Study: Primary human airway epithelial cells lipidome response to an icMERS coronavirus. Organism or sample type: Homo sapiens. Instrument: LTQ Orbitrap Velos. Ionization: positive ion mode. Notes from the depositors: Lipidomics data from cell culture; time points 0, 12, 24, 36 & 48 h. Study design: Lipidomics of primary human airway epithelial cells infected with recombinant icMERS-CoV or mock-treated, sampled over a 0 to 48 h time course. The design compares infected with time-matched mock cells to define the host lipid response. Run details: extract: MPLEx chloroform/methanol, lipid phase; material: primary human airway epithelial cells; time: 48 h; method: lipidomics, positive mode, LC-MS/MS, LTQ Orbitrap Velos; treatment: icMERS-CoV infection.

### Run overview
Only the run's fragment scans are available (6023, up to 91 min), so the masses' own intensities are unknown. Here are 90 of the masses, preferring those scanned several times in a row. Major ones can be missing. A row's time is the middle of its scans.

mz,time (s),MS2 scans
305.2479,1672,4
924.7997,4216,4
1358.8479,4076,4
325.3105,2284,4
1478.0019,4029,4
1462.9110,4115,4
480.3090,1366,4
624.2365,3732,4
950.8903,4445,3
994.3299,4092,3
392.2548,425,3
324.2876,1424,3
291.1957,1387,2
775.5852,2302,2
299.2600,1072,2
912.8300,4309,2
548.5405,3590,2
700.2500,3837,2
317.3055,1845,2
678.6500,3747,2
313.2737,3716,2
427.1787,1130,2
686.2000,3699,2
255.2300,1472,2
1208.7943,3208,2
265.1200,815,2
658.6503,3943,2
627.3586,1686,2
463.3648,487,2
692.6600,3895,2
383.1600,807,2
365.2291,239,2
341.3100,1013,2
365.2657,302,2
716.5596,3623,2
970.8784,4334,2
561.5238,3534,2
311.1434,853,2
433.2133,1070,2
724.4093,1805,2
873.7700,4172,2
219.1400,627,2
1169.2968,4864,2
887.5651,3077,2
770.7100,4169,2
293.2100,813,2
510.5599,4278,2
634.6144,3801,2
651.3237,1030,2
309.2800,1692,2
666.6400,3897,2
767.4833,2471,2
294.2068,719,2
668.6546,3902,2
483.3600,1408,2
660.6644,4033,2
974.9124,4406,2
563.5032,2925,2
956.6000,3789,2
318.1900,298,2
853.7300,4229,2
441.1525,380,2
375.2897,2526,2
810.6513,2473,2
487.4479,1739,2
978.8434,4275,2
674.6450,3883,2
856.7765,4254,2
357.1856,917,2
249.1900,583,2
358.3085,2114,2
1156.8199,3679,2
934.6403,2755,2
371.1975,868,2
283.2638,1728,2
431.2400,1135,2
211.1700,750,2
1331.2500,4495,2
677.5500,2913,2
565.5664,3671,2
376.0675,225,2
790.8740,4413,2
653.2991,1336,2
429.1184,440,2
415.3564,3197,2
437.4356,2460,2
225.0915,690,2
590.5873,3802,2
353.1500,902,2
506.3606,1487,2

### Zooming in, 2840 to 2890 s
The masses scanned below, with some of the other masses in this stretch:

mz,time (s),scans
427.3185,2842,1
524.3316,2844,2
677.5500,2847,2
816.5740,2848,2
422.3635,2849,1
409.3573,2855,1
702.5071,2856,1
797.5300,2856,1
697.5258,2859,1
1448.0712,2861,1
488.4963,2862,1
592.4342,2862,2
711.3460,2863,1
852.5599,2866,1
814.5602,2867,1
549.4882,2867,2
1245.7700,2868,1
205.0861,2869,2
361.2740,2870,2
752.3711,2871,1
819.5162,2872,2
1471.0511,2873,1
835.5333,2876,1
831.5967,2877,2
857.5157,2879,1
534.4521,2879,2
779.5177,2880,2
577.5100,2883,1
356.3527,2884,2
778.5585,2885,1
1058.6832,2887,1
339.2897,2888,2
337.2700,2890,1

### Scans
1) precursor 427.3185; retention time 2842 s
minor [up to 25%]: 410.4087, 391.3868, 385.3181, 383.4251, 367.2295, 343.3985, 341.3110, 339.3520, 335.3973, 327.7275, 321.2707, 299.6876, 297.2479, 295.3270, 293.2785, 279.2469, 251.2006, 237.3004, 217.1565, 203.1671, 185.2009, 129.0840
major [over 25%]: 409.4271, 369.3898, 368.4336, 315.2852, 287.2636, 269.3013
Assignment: Ion formula probably C26H44NaO3+. Another ion of the same compound would help confirm this.

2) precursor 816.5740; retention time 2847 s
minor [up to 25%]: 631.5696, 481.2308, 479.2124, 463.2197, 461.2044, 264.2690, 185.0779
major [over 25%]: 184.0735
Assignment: [M+H]+ of PS 38:2, C44H82NO10P. Estimated probability 0.93.
Assigned peaks:
184.0735: C5H15NO4P+
264.2690: C18H34N+
631.5696: C41H75O4+

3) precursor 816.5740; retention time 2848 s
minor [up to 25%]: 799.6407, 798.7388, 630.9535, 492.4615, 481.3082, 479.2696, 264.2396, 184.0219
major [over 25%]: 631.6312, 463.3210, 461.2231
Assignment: Composition C44H83NO10P+; not identified further. This scan alone may not settle the call.

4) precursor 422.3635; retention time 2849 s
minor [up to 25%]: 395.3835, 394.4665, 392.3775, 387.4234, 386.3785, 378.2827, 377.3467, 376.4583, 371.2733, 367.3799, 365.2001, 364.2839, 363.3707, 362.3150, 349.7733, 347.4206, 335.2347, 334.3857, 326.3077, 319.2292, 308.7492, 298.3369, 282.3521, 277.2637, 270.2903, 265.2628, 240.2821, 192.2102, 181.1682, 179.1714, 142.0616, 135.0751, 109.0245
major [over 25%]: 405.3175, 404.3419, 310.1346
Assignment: Ion formula probably C26H48NO3+. This scan alone may not settle the call. Much of the strong signal is not assigned to this ion.

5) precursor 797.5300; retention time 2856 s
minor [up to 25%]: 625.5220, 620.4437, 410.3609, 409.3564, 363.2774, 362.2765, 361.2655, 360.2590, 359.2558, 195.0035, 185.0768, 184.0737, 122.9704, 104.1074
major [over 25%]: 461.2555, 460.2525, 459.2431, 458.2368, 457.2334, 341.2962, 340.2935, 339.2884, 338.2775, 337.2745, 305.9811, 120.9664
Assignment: Ion formula probably C44H78O10P+. Another ion of the same compound would help confirm this. Much of the strong signal is not assigned to this ion.

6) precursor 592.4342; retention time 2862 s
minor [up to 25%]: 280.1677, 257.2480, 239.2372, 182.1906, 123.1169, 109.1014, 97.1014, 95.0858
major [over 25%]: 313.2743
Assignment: Likely formula C31H62NO7P ([M+H]+, ion C31H63NO7P+). Estimated probability 0.97. Likely class: Glycerophospholipids.
Assigned peaks:
95.0858: C7H11+
109.1014: C8H13+
182.1906: C12H24N+
257.2480: C16H33O2+
280.1677: C12H27NO4P+
313.2743: C19H37O3+

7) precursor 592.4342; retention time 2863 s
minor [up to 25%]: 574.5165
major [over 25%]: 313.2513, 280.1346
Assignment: Composition C31H63NO7P+; not identified further. This scan alone may not settle the call.

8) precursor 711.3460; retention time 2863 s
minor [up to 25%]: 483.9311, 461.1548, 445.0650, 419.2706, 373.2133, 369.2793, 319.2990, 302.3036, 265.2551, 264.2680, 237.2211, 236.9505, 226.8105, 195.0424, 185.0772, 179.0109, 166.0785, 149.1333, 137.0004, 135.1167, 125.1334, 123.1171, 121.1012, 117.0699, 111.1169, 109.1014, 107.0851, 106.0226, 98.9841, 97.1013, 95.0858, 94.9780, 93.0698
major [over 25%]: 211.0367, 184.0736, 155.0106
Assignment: Low-mass fragments fit 149.1333 C11H17+, 135.1167 C10H15+, 123.1171 C9H15+, 121.1012 C9H13+, 117.0699 C9H9+, 111.1169 C8H15+, 109.1014 C8H13+, 107.0851 C8H11+, 97.1013 C7H13+, 95.0858 C7H11+.

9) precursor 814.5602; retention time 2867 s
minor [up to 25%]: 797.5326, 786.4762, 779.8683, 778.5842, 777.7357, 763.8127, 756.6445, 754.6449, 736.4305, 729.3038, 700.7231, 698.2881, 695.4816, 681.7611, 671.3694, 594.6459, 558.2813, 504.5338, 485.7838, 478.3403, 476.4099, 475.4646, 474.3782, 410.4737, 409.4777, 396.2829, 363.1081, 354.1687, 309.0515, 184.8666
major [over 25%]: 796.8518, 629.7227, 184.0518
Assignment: Ion formula probably C44H81NO10P+. This scan alone may not settle the call. Much of the strong signal is not assigned to this ion.

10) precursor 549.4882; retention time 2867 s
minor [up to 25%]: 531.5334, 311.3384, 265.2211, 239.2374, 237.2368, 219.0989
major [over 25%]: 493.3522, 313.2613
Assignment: Composition C35H65O4+; not identified further. This scan alone may not settle the call. Much of the strong signal is not assigned to this ion.

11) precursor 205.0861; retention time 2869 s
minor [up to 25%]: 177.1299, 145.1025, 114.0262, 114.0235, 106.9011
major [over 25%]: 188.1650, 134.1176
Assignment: Neutral losses: C3H9NO2 to 114.0235.

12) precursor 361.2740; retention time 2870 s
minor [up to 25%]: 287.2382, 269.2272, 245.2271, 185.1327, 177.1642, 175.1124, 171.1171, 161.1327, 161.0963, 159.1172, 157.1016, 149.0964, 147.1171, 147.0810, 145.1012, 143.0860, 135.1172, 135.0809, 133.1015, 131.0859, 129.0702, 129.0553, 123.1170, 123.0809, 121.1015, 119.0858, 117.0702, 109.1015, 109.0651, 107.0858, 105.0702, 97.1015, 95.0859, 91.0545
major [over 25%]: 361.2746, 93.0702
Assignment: Composition C23H37O3+; not identified further. Estimated probability 1.00.
Assigned peaks:
91.0545: C7H7+
93.0702: C7H9+
95.0859: C7H11+
97.1015: C7H13+
105.0702: C8H9+
107.0858: C8H11+
109.0651: C7H9O+
109.1015: C8H13+
117.0702: C9H9+
119.0858: C9H11+
121.1015: C9H13+
123.0809: C8H11O+
123.1170: C9H15+
129.0553: C6H9O3+
129.0702: C10H9+
131.0859: C10H11+
133.1015: C10H13+
135.0809: C9H11O+
135.1172: C10H15+
143.0860: C11H11+
145.1012: C11H13+
147.0810: C10H11O+
147.1171: C11H15+
149.0964: C10H13O+
157.1016: C12H13+
159.1172: C12H15+
161.0963: C11H13O+
161.1327: C12H17+
171.1171: C13H15+
175.1124: C12H15O+
177.1642: C13H21+
185.1327: C14H17+
245.2271: C18H29+
269.2272: C20H29+ (C3H8O3 lost)
287.2382: C20H31O+ (C3H6O2 lost)
361.2746: precursor

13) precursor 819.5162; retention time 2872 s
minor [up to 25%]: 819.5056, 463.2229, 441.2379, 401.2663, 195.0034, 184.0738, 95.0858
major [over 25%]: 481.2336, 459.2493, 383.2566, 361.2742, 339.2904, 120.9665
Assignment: Likely formula C44H77O10P ([M+Na]+, ion C44H77NaO10P+). Estimated probability 0.73.
Assigned peaks:
195.0034: C3H9NaO6P+
339.2904: C21H39O3+
361.2742: C23H37O3+

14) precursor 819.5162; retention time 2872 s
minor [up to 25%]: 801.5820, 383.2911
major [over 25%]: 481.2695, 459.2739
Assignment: Ion formula probably C44H77NaO10P+. This scan alone may not settle the call. Estimated probability 0.71.

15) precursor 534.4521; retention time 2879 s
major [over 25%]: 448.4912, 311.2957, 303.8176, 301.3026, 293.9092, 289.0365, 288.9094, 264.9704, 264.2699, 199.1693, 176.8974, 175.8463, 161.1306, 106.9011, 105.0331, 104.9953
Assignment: Ion formula probably C33H60NO4+.

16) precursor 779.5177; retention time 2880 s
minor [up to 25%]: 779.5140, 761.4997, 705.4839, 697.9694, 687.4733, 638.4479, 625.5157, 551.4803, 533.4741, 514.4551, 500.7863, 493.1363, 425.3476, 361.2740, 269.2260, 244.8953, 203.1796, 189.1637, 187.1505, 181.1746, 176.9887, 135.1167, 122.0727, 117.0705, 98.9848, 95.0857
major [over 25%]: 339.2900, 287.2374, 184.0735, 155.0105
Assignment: Low-mass fragments fit 135.1167 C10H15+, 117.0705 C9H9+, 95.0857 C7H11+.

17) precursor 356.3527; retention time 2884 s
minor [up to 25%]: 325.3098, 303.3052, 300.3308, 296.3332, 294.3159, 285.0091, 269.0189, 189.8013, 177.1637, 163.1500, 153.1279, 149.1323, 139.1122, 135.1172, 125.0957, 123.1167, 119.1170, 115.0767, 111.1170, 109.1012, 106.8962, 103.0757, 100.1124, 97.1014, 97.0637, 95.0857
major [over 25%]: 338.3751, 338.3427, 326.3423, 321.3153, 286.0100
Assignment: Composition C22H46NO2+; not identified further. Estimated probability 1.00.
Assigned peaks:
95.0857: C7H11+
97.1014: C7H13+
100.1124: C6H14N+
103.0757: C5H11O2+
109.1012: C8H13+
111.1170: C8H15+
123.1167: C9H15+
125.0957: C8H13O+
135.1172: C10H15+
139.1122: C9H15O+
149.1323: C11H17+
153.1279: C10H17O+
177.1637: C13H21+
294.3159: C20H40N+ (C2H6O2 lost)
296.3332: C20H42N+ (C2H4O2 lost)
303.3052: C22H39+ (2 H2O + NH3 lost)
321.3153: C22H41O+ (H2O + NH3 lost)
325.3098: C21H41O2+ (CH5N lost)
326.3423: C21H44NO+ (CH2O lost)
338.3427: C22H44NO+ (H2O lost)

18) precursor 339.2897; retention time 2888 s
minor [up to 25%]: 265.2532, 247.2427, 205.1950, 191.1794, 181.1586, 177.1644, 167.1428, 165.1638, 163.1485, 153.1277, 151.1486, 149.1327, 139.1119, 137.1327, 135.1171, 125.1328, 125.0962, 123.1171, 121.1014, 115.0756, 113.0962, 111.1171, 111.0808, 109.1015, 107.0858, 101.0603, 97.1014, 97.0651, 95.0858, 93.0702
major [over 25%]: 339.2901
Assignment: Likely formula C21H40O4 ([M+H-H2O]+, ion C21H39O3+). Estimated probability 0.84.
Assigned peaks:
93.0702: C7H9+
95.0858: C7H11+
97.0651: C6H9O+
97.1014: C7H13+
101.0603: C5H9O2+
107.0858: C8H11+
109.1015: C8H13+
111.0808: C7H11O+
111.1171: C8H15+
113.0962: C7H13O+
121.1014: C9H13+
123.1171: C9H15+
125.0962: C8H13O+
125.1328: C9H17+
135.1171: C10H15+
137.1327: C10H17+
139.1119: C9H15O+
149.1327: C11H17+
151.1486: C11H19+
153.1277: C10H17O+
163.1485: C12H19+
165.1638: C12H21+
167.1428: C11H19O+
177.1644: C13H21+
191.1794: C14H23+
205.1950: C15H25+
247.2427: C18H31+ (C3H8O3 lost)
265.2532: C18H33O+ (C3H6O2 lost)
339.2901: precursor

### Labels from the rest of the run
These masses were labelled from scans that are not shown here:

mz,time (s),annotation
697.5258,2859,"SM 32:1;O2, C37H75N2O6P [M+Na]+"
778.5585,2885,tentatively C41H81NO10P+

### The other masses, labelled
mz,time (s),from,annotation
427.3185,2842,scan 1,tentatively C26H44NaO3+
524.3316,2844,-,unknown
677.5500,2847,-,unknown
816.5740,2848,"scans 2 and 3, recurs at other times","PS 38:2, C44H82NO10P [M+H]+ (perhaps background, or a peak's tail)"
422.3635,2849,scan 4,tentatively C26H48NO3+ (the spectrum may be mixed)
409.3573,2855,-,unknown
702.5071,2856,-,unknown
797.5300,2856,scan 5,tentatively C44H78O10P+ (the spectrum may be mixed)
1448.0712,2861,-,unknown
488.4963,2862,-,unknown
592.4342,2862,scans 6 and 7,probably C31H62NO7P [M+H]+
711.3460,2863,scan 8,unknown
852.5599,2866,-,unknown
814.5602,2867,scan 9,tentatively C44H81NO10P+ (the spectrum may be mixed)
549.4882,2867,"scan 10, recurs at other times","probably C35H65O4+ (the spectrum may be mixed) (perhaps background, or a peak's tail)"
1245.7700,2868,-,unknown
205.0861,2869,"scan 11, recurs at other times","unknown (perhaps background, or a peak's tail)"
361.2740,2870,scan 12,C23H37O3+
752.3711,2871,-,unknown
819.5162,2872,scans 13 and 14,probably C44H77O10P [M+Na]+
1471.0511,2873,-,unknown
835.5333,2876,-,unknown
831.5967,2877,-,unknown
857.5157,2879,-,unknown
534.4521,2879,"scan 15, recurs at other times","tentatively C33H60NO4+ (perhaps background, or a peak's tail)"
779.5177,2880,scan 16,unknown
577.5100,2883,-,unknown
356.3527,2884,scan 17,C22H46NO2+
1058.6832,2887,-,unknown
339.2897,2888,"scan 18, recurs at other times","probably C21H40O4 [M+H-H2O]+ (perhaps background, or a peak's tail)"
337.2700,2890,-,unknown